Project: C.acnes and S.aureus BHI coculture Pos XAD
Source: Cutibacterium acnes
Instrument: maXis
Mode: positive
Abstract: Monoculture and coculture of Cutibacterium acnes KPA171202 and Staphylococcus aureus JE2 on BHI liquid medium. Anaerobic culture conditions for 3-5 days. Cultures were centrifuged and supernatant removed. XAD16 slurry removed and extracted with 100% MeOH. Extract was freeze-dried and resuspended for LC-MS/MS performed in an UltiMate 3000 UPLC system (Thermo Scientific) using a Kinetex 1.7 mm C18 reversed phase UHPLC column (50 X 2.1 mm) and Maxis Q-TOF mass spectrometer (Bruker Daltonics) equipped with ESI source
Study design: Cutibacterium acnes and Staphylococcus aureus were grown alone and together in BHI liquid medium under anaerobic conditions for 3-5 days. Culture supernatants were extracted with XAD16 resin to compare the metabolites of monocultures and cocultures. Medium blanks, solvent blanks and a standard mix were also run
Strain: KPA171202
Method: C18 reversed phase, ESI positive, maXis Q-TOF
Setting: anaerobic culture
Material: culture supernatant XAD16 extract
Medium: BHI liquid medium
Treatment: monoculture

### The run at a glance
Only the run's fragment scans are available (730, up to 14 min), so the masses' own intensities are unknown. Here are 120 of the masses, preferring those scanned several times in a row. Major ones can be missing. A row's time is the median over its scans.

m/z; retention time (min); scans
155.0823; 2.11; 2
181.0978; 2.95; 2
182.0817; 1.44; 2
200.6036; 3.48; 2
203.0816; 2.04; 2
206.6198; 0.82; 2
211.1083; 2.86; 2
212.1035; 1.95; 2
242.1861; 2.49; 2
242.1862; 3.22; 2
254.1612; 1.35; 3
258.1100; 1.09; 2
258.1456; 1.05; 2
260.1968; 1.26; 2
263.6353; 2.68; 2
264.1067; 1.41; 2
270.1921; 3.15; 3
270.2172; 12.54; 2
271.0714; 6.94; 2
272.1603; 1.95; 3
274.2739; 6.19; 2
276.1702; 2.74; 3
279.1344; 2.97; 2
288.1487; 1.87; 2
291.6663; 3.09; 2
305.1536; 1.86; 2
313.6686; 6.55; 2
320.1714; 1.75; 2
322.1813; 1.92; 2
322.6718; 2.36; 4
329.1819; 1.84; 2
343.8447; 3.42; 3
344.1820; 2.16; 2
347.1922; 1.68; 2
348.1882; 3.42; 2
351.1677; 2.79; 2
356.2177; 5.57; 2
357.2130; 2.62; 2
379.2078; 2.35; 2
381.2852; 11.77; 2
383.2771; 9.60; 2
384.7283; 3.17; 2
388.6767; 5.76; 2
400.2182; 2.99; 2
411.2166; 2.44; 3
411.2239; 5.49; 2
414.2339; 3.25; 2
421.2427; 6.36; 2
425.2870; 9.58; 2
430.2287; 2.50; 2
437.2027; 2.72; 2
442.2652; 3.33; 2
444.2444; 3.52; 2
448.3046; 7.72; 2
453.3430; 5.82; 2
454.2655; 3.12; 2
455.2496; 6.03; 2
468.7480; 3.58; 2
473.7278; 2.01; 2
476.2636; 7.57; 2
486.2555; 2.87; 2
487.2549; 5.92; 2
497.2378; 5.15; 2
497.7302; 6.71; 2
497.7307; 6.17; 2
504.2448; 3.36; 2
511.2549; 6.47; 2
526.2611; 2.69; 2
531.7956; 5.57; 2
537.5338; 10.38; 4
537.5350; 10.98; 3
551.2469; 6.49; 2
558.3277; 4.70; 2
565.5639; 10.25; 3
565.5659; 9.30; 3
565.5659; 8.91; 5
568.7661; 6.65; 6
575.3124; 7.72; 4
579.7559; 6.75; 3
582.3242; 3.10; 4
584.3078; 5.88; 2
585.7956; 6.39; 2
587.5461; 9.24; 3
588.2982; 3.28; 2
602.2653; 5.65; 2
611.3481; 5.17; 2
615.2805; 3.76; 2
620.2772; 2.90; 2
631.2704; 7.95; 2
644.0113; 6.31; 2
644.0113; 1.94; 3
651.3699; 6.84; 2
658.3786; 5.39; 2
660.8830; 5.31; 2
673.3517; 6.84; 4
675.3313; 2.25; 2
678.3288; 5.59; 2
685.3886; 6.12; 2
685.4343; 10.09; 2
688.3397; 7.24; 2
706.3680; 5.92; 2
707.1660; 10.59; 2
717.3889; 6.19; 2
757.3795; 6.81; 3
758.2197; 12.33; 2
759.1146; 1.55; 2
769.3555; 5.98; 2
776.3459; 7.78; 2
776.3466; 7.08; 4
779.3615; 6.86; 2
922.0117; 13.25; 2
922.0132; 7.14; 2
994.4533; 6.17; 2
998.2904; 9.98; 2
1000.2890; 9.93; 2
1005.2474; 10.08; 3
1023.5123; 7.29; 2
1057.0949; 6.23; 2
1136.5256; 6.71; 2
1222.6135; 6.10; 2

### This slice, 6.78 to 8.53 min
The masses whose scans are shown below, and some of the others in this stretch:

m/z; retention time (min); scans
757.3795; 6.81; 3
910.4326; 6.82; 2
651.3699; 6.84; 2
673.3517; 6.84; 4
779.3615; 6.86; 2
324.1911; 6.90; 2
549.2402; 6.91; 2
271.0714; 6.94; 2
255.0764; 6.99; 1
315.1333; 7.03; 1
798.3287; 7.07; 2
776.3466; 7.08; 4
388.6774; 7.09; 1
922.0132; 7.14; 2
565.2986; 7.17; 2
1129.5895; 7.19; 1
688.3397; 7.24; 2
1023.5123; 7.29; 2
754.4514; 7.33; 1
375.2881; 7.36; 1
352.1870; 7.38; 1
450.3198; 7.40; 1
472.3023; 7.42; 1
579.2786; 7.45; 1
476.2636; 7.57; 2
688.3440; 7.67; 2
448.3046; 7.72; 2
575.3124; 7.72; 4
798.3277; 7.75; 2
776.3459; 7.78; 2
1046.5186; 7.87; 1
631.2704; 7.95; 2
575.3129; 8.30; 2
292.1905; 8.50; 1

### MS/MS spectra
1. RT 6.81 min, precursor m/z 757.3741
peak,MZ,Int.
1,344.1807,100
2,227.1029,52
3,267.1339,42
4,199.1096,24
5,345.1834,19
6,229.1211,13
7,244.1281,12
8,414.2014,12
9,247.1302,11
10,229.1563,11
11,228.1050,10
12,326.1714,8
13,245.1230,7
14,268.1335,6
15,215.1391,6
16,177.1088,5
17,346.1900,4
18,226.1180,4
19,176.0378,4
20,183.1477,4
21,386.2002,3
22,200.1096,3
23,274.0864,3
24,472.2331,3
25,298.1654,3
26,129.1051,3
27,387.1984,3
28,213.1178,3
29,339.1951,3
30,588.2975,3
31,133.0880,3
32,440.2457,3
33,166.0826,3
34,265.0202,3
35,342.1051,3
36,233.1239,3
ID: Tentative composition C37H53N6O11+. (p = 0.78).
Peaks: m/z 414.2014 C22H28N3O5+; m/z 344.1807 C15H26N3O6+; m/z 268.1335 C17H18NO2+; m/z 247.1302 C11H15N6O+; m/z 245.1230 C9H17N4O4+; m/z 244.1281 C10H18N3O4+; m/z 229.1563 C14H19N3+•; m/z 229.1211 C15H17O2+; m/z 226.1180 C10H16N3O3+; m/z 215.1391 C10H19N2O3+; m/z 199.1096 C12H13N3+•

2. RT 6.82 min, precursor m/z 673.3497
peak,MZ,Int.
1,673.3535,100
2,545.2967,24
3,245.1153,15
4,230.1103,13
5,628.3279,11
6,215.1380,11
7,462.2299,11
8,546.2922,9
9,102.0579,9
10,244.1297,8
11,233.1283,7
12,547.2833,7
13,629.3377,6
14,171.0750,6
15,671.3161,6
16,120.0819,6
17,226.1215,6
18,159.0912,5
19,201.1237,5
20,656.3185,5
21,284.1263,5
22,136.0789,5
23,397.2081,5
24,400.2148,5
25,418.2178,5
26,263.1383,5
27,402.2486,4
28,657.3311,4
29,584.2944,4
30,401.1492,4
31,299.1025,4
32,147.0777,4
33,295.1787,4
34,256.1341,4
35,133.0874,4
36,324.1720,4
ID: Ion C31H50N6NaO9+, likely [M+Na]+ of C31H50N6O9; structure open. This scan alone may not settle the call. (p = 0.72).
Peaks: m/z 673.3535 C31H50N6NaO9+ precursor; m/z 657.3311 C31H48N5NaO9+•; m/z 629.3377 C30H48N5NaO8+•; m/z 628.3279 C30H47N5NaO8+ (loss of CH3NO); m/z 545.2967 C28H41N4O7+ (loss of C3H9N2NaO2); m/z 462.2299 C20H33N5NaO6+; m/z 400.2148 C15H31N5NaO6+; m/z 230.1103 C7H17N3NaO4+; m/z 226.1215 C15H16NO+; m/z 215.1380 C10H19N2O3+; m/z 171.0750 C7H11N2O3+; m/z 159.0912 C10H11N2+; m/z 147.0777 C8H12NaO+

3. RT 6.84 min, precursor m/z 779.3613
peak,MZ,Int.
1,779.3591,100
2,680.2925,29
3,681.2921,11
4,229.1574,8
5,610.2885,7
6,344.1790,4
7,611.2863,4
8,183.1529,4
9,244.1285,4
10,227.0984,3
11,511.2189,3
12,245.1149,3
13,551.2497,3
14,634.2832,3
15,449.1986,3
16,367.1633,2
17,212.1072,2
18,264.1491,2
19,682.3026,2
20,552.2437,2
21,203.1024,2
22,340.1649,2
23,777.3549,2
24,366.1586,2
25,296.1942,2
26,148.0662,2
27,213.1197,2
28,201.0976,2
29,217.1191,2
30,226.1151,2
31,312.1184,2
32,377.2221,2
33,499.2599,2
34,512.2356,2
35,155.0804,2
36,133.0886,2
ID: Tentative composition C37H52N6NaO11+. This ion alone may not settle the call. (p = 0.62).
Peaks: m/z 681.2921 C32H44N5NaO10+•; m/z 680.2925 C34H42N5O10+; m/z 264.1491 C17H18N3+; m/z 229.1574 C16H21O+; m/z 212.1072 C14H14NO+; m/z 201.0976 C7H13N4O3+; m/z 155.0804 C7H11N2O2+

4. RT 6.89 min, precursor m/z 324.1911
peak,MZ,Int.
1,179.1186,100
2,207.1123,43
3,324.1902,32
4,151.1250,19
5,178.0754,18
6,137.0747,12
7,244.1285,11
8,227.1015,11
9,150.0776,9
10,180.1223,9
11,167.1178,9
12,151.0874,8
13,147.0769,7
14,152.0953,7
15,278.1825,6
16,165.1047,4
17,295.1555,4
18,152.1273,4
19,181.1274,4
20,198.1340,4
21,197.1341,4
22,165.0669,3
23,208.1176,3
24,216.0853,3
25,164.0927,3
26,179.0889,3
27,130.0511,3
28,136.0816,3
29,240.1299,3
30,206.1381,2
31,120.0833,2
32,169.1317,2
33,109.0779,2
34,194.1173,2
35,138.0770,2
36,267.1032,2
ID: Ion formula C16H26N3O4+; adduct and structure open. This scan alone may not settle the call.

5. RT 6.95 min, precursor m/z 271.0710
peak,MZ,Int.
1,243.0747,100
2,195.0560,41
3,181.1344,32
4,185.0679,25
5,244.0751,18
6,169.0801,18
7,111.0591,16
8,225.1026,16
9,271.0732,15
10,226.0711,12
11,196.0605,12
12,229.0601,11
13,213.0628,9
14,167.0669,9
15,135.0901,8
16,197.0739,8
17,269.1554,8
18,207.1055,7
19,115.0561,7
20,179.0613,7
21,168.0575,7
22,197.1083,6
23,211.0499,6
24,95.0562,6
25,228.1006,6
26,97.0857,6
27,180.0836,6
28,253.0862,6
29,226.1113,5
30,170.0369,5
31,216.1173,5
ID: Ion formula C14H11N2O4+; adduct and structure open. This scan alone may not settle the call.

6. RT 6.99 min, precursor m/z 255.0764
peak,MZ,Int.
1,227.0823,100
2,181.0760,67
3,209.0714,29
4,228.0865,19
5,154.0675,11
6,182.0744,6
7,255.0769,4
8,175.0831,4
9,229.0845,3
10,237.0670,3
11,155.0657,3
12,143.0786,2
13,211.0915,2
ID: Precursor loses CO to 227.0823, CH2O2 to 209.0714, C2H2O3 to 181.0760. Ranked ion formulas (unconfirmed): C12H16O4P+ 0.59; C9H16N2NaO3S+ 0.11. Top candidate: [M+H]+ of C12H15O4P.

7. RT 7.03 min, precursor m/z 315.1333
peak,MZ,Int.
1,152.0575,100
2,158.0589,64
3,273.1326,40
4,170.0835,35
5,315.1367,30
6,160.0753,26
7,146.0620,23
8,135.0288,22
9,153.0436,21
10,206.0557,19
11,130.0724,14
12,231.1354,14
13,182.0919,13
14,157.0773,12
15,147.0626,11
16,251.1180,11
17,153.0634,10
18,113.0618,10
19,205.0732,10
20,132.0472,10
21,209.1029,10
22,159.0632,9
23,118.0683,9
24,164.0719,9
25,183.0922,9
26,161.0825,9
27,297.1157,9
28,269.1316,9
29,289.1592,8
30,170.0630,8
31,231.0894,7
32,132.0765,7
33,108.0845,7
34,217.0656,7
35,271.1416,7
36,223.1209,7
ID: Tentative composition C17H19N2O4+. (p = 0.63).
Peaks: m/z 271.1416 C16H19N2O2+ (loss of CO2); m/z 251.1180 C16H15N2O+ (loss of CH2O2 + H2O); m/z 231.0894 C16H11N2+; m/z 223.1209 C15H15N2+ (loss of C2H4O4); m/z 206.0557 C11H10O4+•; m/z 183.0922 C12H11N2+ (loss of C5H8O4); m/z 170.0835 C11H10N2+•; m/z 160.0753 C10H10NO+ (loss of C7H9NO3); m/z 158.0589 C10H8NO+ (loss of C7H11NO3); m/z 152.0575 C7H8N2O2+•

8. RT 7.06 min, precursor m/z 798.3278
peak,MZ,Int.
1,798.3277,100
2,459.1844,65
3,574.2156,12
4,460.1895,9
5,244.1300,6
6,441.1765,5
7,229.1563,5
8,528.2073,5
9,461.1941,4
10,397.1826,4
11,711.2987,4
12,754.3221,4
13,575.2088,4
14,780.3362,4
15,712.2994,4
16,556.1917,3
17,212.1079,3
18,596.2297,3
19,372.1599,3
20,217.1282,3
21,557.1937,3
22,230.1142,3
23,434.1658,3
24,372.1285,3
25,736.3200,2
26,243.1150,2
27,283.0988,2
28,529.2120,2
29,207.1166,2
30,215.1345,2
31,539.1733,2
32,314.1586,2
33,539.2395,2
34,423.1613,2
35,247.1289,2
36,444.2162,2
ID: Ion C35H49N7NaO13+, likely [M+Na]+ of C35H49N7O13; structure open. This ion alone may not settle the call. (p = 0.83).
Peaks: m/z 798.3277 C35H49N7NaO13+ precursor; m/z 711.2987 C34H43N6O11+; m/z 229.1563 C14H22NaO+; m/z 217.1282 C8H17N4O3+

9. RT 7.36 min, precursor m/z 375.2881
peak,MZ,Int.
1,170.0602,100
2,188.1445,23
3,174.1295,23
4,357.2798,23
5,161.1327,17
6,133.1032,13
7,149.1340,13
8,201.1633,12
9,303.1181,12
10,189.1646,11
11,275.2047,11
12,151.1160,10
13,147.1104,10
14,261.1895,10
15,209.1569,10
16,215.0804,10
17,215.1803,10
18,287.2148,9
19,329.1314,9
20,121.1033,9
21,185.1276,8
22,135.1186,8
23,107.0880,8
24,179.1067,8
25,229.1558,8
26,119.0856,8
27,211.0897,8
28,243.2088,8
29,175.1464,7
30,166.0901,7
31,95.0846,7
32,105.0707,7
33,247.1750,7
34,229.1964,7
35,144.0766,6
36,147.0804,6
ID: Ion formula C24H39O3+; adduct and structure open. Much of the strong signal is not assigned to this ion.

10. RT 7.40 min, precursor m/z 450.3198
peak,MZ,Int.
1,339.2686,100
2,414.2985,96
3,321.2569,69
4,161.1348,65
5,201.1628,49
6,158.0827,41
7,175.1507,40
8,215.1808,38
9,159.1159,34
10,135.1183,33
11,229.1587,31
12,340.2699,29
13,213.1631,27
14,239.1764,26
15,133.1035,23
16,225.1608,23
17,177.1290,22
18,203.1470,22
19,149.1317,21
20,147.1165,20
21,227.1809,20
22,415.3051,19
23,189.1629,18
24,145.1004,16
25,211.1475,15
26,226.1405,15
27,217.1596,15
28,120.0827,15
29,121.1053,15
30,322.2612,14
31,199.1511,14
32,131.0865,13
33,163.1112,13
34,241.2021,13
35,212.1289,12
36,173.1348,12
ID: Likely Glycoursodeoxycholic acid, CC(CCC(=O)NCC(=O)O)C1CCC2C3C(O)CC4CC(O)CCC4(C)C3CCC12C or a close isomer (C26H43NO5, [M+H]+). (p = 0.76). Class: Steroids and steroid derivatives. This scan alone may not settle the call.
Peaks: m/z 415.3051 C26H41NO3+•; m/z 414.2985 C26H40NO3+ (loss of 2 H2O); m/z 339.2686 C24H35O+; m/z 321.2569 C24H33+; m/z 229.1587 C16H21O+; m/z 213.1631 C16H21+; m/z 211.1475 C16H19+; m/z 201.1628 C15H21+; m/z 189.1629 C14H21+; m/z 163.1112 C11H15O+; m/z 159.1159 C12H15+; m/z 149.1317 C11H17+; m/z 147.1165 C11H15+; m/z 145.1004 C11H13+

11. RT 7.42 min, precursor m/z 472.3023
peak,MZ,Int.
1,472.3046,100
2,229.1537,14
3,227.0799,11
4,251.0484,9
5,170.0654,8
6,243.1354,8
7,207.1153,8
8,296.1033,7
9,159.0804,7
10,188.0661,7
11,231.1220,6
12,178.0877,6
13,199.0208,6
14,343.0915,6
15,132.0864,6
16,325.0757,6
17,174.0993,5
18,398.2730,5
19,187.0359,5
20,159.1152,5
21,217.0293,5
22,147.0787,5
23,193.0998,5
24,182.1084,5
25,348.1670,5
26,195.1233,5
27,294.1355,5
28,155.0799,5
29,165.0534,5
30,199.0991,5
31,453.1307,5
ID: Appears at about the same time as scan 10, and together they fit one molecule, C26H43NO5, as [M+H]+ there and [M+Na]+ here. That would make the ion C26H43NNaO5+.

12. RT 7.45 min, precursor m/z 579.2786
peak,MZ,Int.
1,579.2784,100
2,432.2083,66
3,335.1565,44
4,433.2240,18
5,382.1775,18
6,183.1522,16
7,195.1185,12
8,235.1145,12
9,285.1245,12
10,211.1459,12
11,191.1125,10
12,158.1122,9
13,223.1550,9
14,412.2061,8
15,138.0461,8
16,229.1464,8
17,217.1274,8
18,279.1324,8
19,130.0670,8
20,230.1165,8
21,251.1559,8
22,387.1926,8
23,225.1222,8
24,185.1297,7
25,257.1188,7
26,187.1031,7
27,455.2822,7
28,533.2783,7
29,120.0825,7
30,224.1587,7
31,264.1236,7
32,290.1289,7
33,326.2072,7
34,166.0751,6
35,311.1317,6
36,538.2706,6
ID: Ion C29H40N4NaO7+, likely [M+Na]+ of C29H40N4O7; structure open. This ion alone may not settle the call. (p = 0.84).
Peaks: m/z 579.2784 C29H40N4NaO7+ precursor; m/z 432.2083 C20H31N3NaO6+ (loss of C9H9NO); m/z 311.1317 C11H20N4NaO5+; m/z 290.1289 C18H16N3O+; m/z 285.1245 C19H18NaO+; m/z 264.1236 C14H18NO4+; m/z 257.1188 C19H15N+•; m/z 235.1145 C9H16N4NaO2+; m/z 230.1165 C14H16NO2+; m/z 229.1464 C15H19NO+•; m/z 225.1222 C11H17N2O3+; m/z 224.1587 C8H22N3O4+; m/z 223.1550 C11H19N4O+; m/z 191.1125 C6H15N4O3+; m/z 138.0461 C11H6+•

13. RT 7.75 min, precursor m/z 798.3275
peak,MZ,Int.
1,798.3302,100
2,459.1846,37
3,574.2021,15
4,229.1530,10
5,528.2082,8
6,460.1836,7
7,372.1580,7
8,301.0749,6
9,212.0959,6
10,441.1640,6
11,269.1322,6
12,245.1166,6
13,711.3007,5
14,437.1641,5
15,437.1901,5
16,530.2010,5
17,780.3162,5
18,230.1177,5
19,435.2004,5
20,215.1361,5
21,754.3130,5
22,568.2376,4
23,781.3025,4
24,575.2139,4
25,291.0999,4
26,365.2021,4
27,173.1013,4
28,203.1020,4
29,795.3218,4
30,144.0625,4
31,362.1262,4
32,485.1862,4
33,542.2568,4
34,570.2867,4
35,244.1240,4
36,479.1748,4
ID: Ion C35H49N7NaO13+, likely [M+Na]+ of C35H49N7O13; structure open. (p = 0.82). Class: Polypeptides. This ion alone may not settle the call.
Peaks: m/z 798.3302 C35H49N7NaO13+ precursor; m/z 781.3025 C35H46N6NaO13+ (loss of NH3); m/z 780.3162 C35H47N7NaO12+ (loss of H2O); m/z 754.3130 C34H47N6NaO12+•; m/z 245.1166 C15H17O3+; m/z 244.1240 C5H18N5O6+; m/z 230.1177 C14H16NO2+; m/z 215.1361 C8H20N2NaO3+

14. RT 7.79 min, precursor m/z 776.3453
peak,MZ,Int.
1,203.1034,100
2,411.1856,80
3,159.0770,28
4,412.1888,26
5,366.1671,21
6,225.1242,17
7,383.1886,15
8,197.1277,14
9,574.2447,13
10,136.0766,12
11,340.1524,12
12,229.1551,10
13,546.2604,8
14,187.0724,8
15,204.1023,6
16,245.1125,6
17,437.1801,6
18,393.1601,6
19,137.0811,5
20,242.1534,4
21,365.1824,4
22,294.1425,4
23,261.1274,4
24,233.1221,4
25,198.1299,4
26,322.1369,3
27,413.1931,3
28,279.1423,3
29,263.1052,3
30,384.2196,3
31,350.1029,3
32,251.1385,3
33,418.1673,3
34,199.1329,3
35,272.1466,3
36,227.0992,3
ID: Appears at about the same time as scan 13, and the two masses fit one molecule, C35H49N7O13, as [M+Na]+ there and [M+H]+ here. That would make the ion C35H50N7O13+.
Peaks: m/z 261.1274 C19H17O+; m/z 242.1534 C16H20NO+; m/z 229.1551 C11H21N2O3+; m/z 225.1242 C14H15N3+•; m/z 204.1023 C12H14NO2+; m/z 203.1034 C9H11N6+; m/z 197.1277 C10H17N2O2+; m/z 187.0724 C8H7N6+

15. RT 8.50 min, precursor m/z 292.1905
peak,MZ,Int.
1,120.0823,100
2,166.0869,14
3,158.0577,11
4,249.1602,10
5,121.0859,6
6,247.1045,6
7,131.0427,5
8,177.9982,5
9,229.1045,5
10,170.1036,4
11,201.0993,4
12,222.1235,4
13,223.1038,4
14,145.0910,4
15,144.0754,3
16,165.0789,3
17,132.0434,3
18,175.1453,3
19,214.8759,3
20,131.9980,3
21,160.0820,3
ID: Ion formula C17H26NO3+; adduct and structure open. This scan alone may not settle the call. Much of the strong signal is not assigned to this ion.

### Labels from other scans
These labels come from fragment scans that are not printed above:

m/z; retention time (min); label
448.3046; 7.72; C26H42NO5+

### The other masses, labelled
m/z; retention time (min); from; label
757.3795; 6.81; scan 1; tentatively C37H53N6O11+
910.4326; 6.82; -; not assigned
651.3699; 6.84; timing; probably [M+H]+ of the molecule that gives 673.3517 (C31H50N6O9)
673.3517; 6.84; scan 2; probably C31H50N6O9 [M+Na]+
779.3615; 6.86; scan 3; tentatively C37H52N6NaO11+
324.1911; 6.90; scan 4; probably C16H26N3O4+
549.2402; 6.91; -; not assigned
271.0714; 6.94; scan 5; probably C14H11N2O4+
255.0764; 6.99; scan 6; not assigned
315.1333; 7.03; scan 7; tentatively C17H19N2O4+
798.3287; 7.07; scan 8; probably C35H49N7O13 [M+Na]+
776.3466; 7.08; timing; probably [M+H]+ of the molecule that gives 798.3287 (C35H49N7O13)
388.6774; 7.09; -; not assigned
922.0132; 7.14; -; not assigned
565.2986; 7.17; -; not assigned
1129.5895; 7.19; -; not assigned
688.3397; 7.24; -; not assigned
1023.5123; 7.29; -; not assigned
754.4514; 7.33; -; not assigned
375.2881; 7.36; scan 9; probably C24H39O3+ (the spectrum may be mixed)
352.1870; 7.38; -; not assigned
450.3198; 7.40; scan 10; likely Glycoursodeoxycholic acid or an isomer, C26H43NO5 [M+H]+
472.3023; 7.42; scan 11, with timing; probably [M+Na]+ of the molecule that gives 450.3198 (likely Glycoursodeoxycholic acid or an isomer)
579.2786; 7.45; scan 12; probably C29H40N4O7 [M+Na]+
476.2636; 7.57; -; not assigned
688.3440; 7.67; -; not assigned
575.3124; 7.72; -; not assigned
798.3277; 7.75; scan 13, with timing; probably [M+Na]+ of the molecule that gives 776.3459 (C35H49N7O13)
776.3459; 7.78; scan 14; probably C35H49N7O13 [M+H]+
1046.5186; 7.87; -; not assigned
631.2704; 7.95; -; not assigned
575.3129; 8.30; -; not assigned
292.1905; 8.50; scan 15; probably C17H26NO3+ (the spectrum may be mixed)

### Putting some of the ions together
- At 6.84 min, 2 masses probably come from one molecule, C31H50N6O9: 673.3517 [M+Na]+ and 651.3699 [M+H]+.
- At 7.07 min, 2 masses probably come from one molecule, C35H49N7O13: 798.3287 [M+Na]+ and 776.3466 [M+H]+.
- At 7.40 min, 2 masses probably come from one molecule, likely Glycoursodeoxycholic acid or an isomer (C26H43NO5): 450.3198 [M+H]+ and 472.3023 [M+Na]+.
- At 7.78 min, 2 masses probably come from one molecule, C35H49N7O13: 776.3459 [M+H]+ and 798.3277 [M+Na]+.